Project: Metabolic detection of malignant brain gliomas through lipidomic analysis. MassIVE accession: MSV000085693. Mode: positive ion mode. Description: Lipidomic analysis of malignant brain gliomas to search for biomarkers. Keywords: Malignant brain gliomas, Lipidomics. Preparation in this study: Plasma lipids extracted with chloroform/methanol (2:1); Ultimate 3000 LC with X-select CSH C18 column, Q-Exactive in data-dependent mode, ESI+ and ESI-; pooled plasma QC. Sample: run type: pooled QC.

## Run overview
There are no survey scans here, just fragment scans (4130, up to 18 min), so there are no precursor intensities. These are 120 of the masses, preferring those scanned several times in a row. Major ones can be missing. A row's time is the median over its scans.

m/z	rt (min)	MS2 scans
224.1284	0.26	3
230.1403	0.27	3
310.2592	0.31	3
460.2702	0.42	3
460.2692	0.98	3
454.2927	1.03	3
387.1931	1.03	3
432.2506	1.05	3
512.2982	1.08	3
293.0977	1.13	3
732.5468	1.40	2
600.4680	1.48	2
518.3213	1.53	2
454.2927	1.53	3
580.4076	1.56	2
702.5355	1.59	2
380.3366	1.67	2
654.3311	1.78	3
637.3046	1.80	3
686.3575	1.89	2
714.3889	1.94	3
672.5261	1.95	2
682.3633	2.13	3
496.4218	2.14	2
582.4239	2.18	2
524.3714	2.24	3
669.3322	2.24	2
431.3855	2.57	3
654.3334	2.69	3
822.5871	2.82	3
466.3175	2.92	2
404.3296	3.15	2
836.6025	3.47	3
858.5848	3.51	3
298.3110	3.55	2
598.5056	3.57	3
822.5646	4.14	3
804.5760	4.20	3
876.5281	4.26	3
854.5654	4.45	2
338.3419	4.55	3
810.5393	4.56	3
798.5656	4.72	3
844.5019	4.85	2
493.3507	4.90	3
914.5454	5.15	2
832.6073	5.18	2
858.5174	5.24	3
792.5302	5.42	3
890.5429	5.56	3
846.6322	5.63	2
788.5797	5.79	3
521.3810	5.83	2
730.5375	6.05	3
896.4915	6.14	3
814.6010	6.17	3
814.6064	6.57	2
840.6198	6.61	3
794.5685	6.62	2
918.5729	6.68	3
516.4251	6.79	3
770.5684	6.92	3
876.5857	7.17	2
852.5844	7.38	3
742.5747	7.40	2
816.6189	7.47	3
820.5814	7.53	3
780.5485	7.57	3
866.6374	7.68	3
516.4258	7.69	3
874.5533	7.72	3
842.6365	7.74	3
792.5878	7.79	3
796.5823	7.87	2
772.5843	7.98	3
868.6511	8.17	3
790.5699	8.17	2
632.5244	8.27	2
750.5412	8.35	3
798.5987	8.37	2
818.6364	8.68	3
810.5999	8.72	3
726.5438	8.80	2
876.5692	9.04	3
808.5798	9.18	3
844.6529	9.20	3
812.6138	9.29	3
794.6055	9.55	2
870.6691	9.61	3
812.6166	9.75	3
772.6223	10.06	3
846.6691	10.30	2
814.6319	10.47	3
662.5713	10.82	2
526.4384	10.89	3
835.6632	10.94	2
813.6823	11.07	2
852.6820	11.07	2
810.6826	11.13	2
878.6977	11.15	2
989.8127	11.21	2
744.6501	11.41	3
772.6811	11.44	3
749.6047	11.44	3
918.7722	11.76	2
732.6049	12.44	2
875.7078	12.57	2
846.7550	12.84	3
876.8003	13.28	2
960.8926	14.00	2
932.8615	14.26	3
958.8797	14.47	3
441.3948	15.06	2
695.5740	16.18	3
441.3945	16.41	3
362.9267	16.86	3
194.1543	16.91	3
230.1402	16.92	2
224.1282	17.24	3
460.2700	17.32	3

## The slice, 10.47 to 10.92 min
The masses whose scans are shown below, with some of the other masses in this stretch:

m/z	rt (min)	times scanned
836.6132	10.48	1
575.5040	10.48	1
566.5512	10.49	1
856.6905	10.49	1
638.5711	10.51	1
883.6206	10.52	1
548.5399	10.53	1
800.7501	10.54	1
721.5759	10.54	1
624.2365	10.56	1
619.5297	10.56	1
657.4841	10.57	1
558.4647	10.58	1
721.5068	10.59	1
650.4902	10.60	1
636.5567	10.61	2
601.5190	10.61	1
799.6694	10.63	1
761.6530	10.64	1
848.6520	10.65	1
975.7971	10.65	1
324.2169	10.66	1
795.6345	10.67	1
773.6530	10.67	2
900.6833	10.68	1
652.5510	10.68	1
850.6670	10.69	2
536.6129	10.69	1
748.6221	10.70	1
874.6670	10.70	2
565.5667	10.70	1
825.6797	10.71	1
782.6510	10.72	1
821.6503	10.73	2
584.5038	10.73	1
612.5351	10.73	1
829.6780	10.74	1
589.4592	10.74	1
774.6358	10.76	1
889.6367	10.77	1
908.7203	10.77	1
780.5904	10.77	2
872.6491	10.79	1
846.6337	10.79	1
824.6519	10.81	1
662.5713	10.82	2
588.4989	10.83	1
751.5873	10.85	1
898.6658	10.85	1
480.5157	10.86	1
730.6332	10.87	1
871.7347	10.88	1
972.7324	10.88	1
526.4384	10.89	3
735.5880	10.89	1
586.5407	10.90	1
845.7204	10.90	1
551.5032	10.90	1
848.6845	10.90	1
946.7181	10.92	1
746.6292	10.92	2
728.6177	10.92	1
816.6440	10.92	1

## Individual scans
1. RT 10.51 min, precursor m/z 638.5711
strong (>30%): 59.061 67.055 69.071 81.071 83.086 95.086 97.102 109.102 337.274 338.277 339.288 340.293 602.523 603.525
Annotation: Composition C39H76NO5+; not identified further.
Annotated peaks:
337.274: C21H37O3+
109.102: C8H13+
97.102: C7H13+
95.086: C7H11+
83.086: C6H11+
81.071: C6H9+
69.071: C5H9+
67.055: C5H7+

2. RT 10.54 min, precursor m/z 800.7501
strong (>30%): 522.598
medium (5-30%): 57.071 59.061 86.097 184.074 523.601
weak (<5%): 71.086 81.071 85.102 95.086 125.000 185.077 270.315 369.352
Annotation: Fragments with one fitting formula: 86.097 C5H12N+, 59.061 C2H7N2+, 57.071 C4H9+.

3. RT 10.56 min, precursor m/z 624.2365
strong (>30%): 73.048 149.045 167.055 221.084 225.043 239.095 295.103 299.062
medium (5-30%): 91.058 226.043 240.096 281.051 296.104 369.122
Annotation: Likely siloxane background ion.

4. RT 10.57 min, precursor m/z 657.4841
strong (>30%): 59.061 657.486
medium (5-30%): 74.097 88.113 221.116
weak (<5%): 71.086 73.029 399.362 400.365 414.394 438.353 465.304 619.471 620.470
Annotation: Ion formula probably C39H70KO5+. This ion alone may not settle the call.

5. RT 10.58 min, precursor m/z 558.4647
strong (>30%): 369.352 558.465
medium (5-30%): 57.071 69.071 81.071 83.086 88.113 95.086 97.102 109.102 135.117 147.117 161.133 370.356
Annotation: Fragments with one fitting formula: 161.133 C12H17+, 147.117 C11H15+, 135.117 C10H15+, 109.102 C8H13+, 97.102 C7H13+, 95.086 C7H11+, 88.113 C5H14N+, 83.086 C6H11+, 81.071 C6H9+, 69.071 C5H9+, 57.071 C4H9+.

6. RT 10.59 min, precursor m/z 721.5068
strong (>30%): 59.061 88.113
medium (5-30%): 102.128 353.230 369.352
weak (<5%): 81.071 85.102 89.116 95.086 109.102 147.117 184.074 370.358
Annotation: Fragments with one fitting formula: 102.128 C6H16N+, 88.113 C5H14N+, 59.061 C2H7N2+.

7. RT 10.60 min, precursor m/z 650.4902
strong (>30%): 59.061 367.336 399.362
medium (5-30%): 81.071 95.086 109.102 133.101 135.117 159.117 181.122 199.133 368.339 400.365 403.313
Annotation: Fragments with one fitting formula: 159.117 C12H15+, 135.117 C10H15+, 133.101 C10H13+, 109.102 C8H13+, 95.086 C7H11+, 81.071 C6H9+, 59.061 C2H7N2+.

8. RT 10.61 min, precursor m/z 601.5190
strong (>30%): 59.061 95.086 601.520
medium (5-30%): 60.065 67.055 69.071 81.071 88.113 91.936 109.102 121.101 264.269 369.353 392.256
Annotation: Fragments with one fitting formula: 121.101 C9H13+, 109.102 C8H13+, 95.086 C7H11+, 88.113 C5H14N+, 81.071 C6H9+, 69.071 C5H9+, 67.055 C5H7+, 59.061 C2H7N2+.

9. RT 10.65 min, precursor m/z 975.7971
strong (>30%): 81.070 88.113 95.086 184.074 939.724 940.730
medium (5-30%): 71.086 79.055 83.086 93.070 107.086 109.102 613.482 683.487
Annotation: Fragments with one fitting formula: 109.102 C8H13+, 107.086 C8H11+, 95.086 C7H11+, 93.070 C7H9+, 88.113 C5H14N+, 83.086 C6H11+, 81.070 C6H9+, 79.055 C6H7+, 71.086 C5H11+.

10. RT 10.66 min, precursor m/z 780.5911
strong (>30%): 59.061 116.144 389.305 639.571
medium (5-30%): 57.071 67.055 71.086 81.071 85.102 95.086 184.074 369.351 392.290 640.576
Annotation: Composition C45H83NO7P+; not identified further.
Annotated peaks:
639.571: C43H75O3+
389.305: C25H41O3+
184.074: C5H15NO4P+
116.144: C7H18N+
95.086: C7H11+
85.102: C6H13+
81.071: C6H9+
71.086: C5H11+
67.055: C5H7+
57.071: C4H9+

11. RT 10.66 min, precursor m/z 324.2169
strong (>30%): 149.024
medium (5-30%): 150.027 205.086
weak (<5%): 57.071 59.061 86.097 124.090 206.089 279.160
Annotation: Tentatively 2-O-(3-methylbutyl) 1-O-pentyl benzene-1,2-dicarboxylate, CCCCCOC(=O)c1ccccc1C(=O)OCCC(C)C or a related isomer (C18H26O4, [M+NH4]+).
Annotated peaks:
149.024: C8H5O3+

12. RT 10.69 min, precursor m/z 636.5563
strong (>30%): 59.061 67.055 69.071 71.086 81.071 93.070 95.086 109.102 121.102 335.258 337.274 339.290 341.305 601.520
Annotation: diacylglycerol; DG 36:3; C39H70O5; [M+NH4]+. Sum composition; the individual chains are not resolved.
Annotated peaks:
601.520: C39H69O4+ loss of H2O + NH3
341.305: C21H41O3+
339.290: C21H39O3+
337.274: C21H37O3+
335.258: C21H35O3+
121.102: C9H13+
109.102: C8H13+
95.086: C7H11+
93.070: C7H9+
81.071: C6H9+
71.086: C5H11+
69.071: C5H9+
67.055: C5H7+

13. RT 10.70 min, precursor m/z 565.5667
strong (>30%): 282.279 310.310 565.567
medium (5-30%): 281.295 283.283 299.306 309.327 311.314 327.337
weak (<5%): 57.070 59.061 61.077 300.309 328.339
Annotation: [M+H]+ of C36H72N2O2; probably N-[2-(hexadecanoylamino)ethyl]octadecanamide, CCCCCCCCCCCCCCCCCC(=O)NCCNC(=O)CCCCCCCCCCCCCCC or a near isomer.
Annotated peaks:
565.567: C36H73N2O2+ precursor
327.337: C20H43N2O+
310.310: C20H40NO+
309.327: C20H41N2+
299.306: C18H39N2O+
282.279: C18H36NO+
281.295: C18H37N2+

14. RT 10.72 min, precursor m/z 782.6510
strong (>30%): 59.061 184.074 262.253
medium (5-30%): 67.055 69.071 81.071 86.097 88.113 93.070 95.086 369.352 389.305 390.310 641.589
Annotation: Fragments with one fitting formula: 95.086 C7H11+, 93.070 C7H9+, 88.113 C5H14N+, 86.097 C5H12N+, 81.071 C6H9+, 69.071 C5H9+, 67.055 C5H7+, 59.061 C2H7N2+.

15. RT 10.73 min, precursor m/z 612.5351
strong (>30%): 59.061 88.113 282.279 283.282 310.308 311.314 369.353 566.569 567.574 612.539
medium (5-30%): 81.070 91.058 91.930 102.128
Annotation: Fragments with one fitting formula: 102.128 C6H16N+, 88.113 C5H14N+, 81.070 C6H9+, 59.061 C2H7N2+.

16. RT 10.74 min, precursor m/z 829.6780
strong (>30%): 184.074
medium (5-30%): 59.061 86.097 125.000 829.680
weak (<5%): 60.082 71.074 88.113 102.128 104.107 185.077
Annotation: Ion formula probably C47H94N2O7P+.
Annotated peaks:
829.680: C47H94N2O7P+ precursor
184.074: C5H15NO4P+
125.000: C2H6O4P+
86.097: C5H12N+
59.061: C2H7N2+

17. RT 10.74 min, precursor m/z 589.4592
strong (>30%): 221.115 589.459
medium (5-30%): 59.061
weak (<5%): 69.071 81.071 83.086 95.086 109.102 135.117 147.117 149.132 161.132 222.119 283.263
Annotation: A weak lead: CE 11:2;O, C38H62O3, [M+Na]+.
Annotated peaks:
589.459: C38H62NaO3+ precursor
221.115: C11H18NaO3+
147.117: C11H15+
109.102: C8H13+
95.086: C7H11+
81.071: C6H9+

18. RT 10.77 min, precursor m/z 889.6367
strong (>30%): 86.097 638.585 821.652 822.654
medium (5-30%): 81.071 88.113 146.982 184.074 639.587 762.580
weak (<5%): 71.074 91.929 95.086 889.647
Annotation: Fragments with one fitting formula: 88.113 C5H14N+, 86.097 C5H12N+, 81.071 C6H9+.

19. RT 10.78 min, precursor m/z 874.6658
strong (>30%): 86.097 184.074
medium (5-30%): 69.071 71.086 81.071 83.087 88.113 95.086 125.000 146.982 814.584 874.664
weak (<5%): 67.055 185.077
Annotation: Likely formula C52H92NO7P ([M+H]+, ion C52H93NO7P+). This scan alone may not settle the call.
Annotated peaks:
874.664: C52H93NO7P+ precursor
184.074: C5H15NO4P+
125.000: C2H6O4P+
95.086: C7H11+
88.113: C5H14N+
86.097: C5H12N+
83.087: C6H11+
81.071: C6H9+
71.086: C5H11+
69.071: C5H9+
67.055: C5H7+

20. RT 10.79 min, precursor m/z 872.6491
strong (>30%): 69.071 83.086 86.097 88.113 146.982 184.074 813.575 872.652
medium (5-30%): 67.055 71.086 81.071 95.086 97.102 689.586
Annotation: Likely the lipid PC O-42:5 (C50H92NO7P, [M+Na]+). This ion alone may not settle the call.
Annotated peaks:
872.652: C50H92NNaO7P+ precursor
813.575: C47H83NaO7P+ loss of C3H9N
146.982: C2H5NaO4P+
97.102: C7H13+
95.086: C7H11+
88.113: C5H14N+
86.097: C5H12N+
83.086: C6H11+
81.071: C6H9+
71.086: C5H11+
69.071: C5H9+
67.055: C5H7+

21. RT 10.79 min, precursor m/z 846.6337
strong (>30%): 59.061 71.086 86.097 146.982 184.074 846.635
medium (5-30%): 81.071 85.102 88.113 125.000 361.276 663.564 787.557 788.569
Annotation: Ion formula probably C48H90NNaO7P+.
Annotated peaks:
846.635: C48H90NNaO7P+ precursor
788.569: C45H82NaO7P+•
361.276: C23H37O3+
146.982: C2H5NaO4P+
88.113: C5H14N+
86.097: C5H12N+
85.102: C6H13+
81.071: C6H9+
71.086: C5H11+

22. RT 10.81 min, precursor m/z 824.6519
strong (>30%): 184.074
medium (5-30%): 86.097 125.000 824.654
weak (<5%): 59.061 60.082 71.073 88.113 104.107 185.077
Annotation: Level 3: PC O-40:4 | C48H90NO7P | [M+H]+.
Annotated peaks:
824.654: C48H91NO7P+ precursor
184.074: C5H15NO4P+
125.000: C2H6O4P+
86.097: C5H12N+

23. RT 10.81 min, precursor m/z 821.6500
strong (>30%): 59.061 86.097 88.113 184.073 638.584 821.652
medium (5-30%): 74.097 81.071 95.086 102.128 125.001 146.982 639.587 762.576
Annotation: Ion formula probably C46H91N2NaO6P+.
Annotated peaks:
821.652: C46H91N2NaO6P+ precursor
762.576: C43H82NNaO6P+ loss of C3H9N
146.982: C2H5NaO4P+
102.128: C6H16N+
95.086: C7H11+
88.113: C5H14N+
86.097: C5H12N+
81.071: C6H9+
74.097: C4H12N+
59.061: C2H7N2+

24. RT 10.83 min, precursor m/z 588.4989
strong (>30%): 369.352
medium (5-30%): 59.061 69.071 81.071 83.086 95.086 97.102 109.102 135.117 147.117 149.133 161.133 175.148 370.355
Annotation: Tentatively CCC(C)C(=O)OCCCCC(=O)OC1CCC2(C)C(=CCC3C2CCC2(C)C(C(C)CCCC(C)C)CCC32)C1 or a related isomer (C37H62O4, [M+NH4]+). Class: Steroids and steroid derivatives.
Annotated peaks:
369.352: C27H45+
175.148: C13H19+
161.133: C12H17+
149.133: C11H17+
147.117: C11H15+
135.117: C10H15+
109.102: C8H13+
97.102: C7H13+
95.086: C7H11+
83.086: C6H11+
81.071: C6H9+
69.071: C5H9+

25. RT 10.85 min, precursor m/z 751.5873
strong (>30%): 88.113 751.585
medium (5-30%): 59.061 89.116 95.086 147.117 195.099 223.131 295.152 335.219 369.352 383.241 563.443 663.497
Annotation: Candidate ion formulas, none certain: C43H79N2O8+, score 0.15. Fragments with one fitting formula: 147.117 C11H15+, 95.086 C7H11+, 88.113 C5H14N+, 59.061 C2H7N2+.

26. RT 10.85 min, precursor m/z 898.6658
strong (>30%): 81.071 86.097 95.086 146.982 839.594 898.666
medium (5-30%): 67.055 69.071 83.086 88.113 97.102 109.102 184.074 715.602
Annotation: Likely the lipid PC O-44:6 (C52H94NO7P, [M+Na]+). This ion alone may not settle the call.
Annotated peaks:
898.666: C52H94NNaO7P+ precursor
839.594: C49H85NaO7P+ loss of C3H9N
146.982: C2H5NaO4P+
109.102: C8H13+
97.102: C7H13+
95.086: C7H11+
88.113: C5H14N+
86.097: C5H12N+
83.086: C6H11+
81.071: C6H9+
69.071: C5H9+
67.055: C5H7+

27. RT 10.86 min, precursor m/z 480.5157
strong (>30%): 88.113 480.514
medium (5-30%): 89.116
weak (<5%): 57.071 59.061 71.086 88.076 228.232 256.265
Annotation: Ion formula probably C32H66NO+. This scan alone may not settle the call.
Annotated peaks:
480.514: C32H66NO+ precursor
88.113: C5H14N+
Ranked candidates for C32H65NO [M+H]+:
CCCCCCCCCCCCCCCCCCCCCCCCCCC(=O)NCCCCC (in silico): 6%
N-hexadecylhexadecanamide, CCCCCCCCCCCCCCCCNC(=O)CCCCCCCCCCCCCCC: 5%
N-tetradecyloctadecanamide, CCCCCCCCCCCCCCCCCC(=O)NCCCCCCCCCCCCCC: 4%
not listed: 85%

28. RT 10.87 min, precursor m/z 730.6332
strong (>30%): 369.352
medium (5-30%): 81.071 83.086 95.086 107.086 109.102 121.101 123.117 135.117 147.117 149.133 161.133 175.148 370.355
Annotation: Likely formula C46H80O5 ([M+NH4]+, ion C46H84NO5+). This scan alone may not settle the call.
Annotated peaks:
369.352: C27H45+
175.148: C13H19+
161.133: C12H17+
149.133: C11H17+
147.117: C11H15+
135.117: C10H15+
123.117: C9H15+
121.101: C9H13+
109.102: C8H13+
107.086: C8H11+
95.086: C7H11+
83.086: C6H11+
81.071: C6H9+

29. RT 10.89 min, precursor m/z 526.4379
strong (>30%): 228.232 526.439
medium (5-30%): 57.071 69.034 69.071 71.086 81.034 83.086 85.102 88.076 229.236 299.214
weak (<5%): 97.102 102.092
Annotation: Candidate ion formulas, none certain: C33H56N3O2+, score 0.14. Fragments with one fitting formula: 97.102 C7H13+, 88.076 C4H10NO+, 85.102 C6H13+, 83.086 C6H11+, 81.034 C5H5O+, 71.086 C5H11+, 69.071 C5H9+, 69.034 C4H5O+, 57.071 C4H9+.

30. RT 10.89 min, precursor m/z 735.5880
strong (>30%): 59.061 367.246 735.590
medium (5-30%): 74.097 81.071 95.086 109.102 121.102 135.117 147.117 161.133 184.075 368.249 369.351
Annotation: Elutes with scan 28, and together they fit one molecule, C46H80O5, as [M+NH4]+ there and [M+Na]+ here. So this ion is probably C46H80NaO5+.
Annotated peaks:
735.590: C46H80NaO5+ precursor
161.133: C12H17+
147.117: C11H15+
135.117: C10H15+
121.102: C9H13+
109.102: C8H13+
95.086: C7H11+
81.071: C6H9+

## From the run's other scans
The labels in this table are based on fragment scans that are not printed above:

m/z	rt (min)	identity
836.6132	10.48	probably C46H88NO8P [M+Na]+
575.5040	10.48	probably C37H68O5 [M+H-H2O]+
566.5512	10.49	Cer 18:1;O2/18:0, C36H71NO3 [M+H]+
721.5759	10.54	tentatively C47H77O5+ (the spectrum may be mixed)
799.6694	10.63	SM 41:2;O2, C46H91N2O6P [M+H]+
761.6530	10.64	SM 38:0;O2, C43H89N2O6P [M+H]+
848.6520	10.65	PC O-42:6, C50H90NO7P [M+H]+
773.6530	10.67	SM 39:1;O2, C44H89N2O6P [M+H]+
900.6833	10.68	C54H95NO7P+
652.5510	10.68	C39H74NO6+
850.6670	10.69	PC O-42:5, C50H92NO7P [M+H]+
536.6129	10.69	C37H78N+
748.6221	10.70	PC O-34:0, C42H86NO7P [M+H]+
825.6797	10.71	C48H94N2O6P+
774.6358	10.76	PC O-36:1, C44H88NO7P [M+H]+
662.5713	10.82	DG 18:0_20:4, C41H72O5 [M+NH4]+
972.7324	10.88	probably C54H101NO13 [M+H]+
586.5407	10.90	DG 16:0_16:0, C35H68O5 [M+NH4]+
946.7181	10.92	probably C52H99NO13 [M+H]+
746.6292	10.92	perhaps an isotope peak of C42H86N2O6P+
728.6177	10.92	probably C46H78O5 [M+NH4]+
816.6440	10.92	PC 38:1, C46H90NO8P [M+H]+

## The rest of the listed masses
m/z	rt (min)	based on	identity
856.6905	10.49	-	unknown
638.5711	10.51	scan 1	C39H76NO5+
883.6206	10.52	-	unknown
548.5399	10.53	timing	probably [M+H-H2O]+ of the molecule that gives 566.5512 (Cer 18:1;O2/18:0)
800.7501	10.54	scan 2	unknown
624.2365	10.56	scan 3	probably a siloxane background ion
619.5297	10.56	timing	probably [M+H]+ of the molecule that gives 636.5567 (DG 36:3)
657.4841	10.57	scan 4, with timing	probably [M+K]+ of the molecule that gives 636.5567 (DG 36:3)
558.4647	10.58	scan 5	unknown
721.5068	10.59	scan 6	unknown
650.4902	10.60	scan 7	unknown
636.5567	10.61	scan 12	DG 36:3, C39H70O5 [M+NH4]+
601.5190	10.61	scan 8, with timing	probably [M+H-H2O]+ of the molecule that gives 636.5567 (DG 36:3)
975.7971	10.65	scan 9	unknown
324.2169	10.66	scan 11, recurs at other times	tentatively 2-O-(3-methylbutyl) 1-O-pentyl benzene-1,2-dicarboxylate or an isomer, C18H26O4 [M+NH4]+, usually a lab contaminant (perhaps background, or a peak's tail)
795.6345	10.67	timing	probably [M+Na]+ of the molecule that gives 773.6530 (SM 39:1;O2)
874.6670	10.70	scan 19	probably C52H92NO7P [M+H]+
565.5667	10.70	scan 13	likely N-[2-(hexadecanoylamino)ethyl]octadecanamide or an isomer, C36H72N2O2 [M+H]+, usually a lab contaminant
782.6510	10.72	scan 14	unknown
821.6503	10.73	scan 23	tentatively C46H91N2NaO6P+
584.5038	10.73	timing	probably [M+NH4]+ of the molecule that gives 589.4592 (tentatively CE 11:2;O)
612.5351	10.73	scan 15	unknown
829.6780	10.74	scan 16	tentatively C47H94N2O7P+
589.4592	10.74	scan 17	tentatively CE 11:2;O, C38H62O3 [M+Na]+
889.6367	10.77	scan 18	unknown
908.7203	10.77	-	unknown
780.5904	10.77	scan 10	C45H83NO7P+
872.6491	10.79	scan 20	likely PC O-42:5, C50H92NO7P [M+Na]+
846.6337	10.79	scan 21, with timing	probably [M+Na]+ of the molecule that gives 824.6519 (PC O-40:4)
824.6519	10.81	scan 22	PC O-40:4, C48H90NO7P [M+H]+
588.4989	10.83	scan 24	tentatively CCC(C)C(=O)OCCCCC(=O)OC1CCC2(C)C(=CCC3C2CCC2(C)C(C(C)CCCC(C)C)CCC32)C1 or an isomer, C37H62O4 [M+NH4]+
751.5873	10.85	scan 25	unknown
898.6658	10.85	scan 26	likely PC O-44:6, C52H94NO7P [M+Na]+
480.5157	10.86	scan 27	tentatively C32H66NO+
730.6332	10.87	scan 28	probably C46H80O5 [M+NH4]+
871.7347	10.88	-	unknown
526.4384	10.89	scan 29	unknown
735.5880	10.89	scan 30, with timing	probably [M+Na]+ of the molecule that gives 730.6332 (C46H80O5)
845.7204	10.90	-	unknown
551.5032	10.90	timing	probably [M+H-H2O]+ of the molecule that gives 586.5407 (DG 16:0_16:0)
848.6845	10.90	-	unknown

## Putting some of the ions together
- At 10.49 min, 2 masses probably come from one molecule, Cer 18:1;O2/18:0 (C36H71NO3): 566.5512 [M+H]+ and 548.5399 [M+H-H2O]+.
- At 10.61 min, 4 masses probably come from one molecule, DG 36:3 (C39H70O5): 636.5567 [M+NH4]+, 619.5297 [M+H]+, 657.4841 [M+K]+ and 601.5190 [M+H-H2O]+.
- At 10.67 min, 2 masses probably come from one molecule, SM 39:1;O2 (C44H89N2O6P): 773.6530 [M+H]+ and 795.6345 [M+Na]+.
- At 10.74 min, 2 masses probably come from one molecule, tentatively CE 11:2;O (C38H62O3): 589.4592 [M+Na]+ and 584.5038 [M+NH4]+.
- At 10.81 min, 2 masses probably come from one molecule, PC O-40:4 (C48H90NO7P): 824.6519 [M+H]+ and 846.6337 [M+Na]+.
- At 10.87 min, 2 masses probably come from one molecule, C46H80O5: 730.6332 [M+NH4]+ and 735.5880 [M+Na]+.
- At 10.90 min, 2 masses probably come from one molecule, DG 16:0_16:0 (C35H68O5): 586.5407 [M+NH4]+ and 551.5032 [M+H-H2O]+.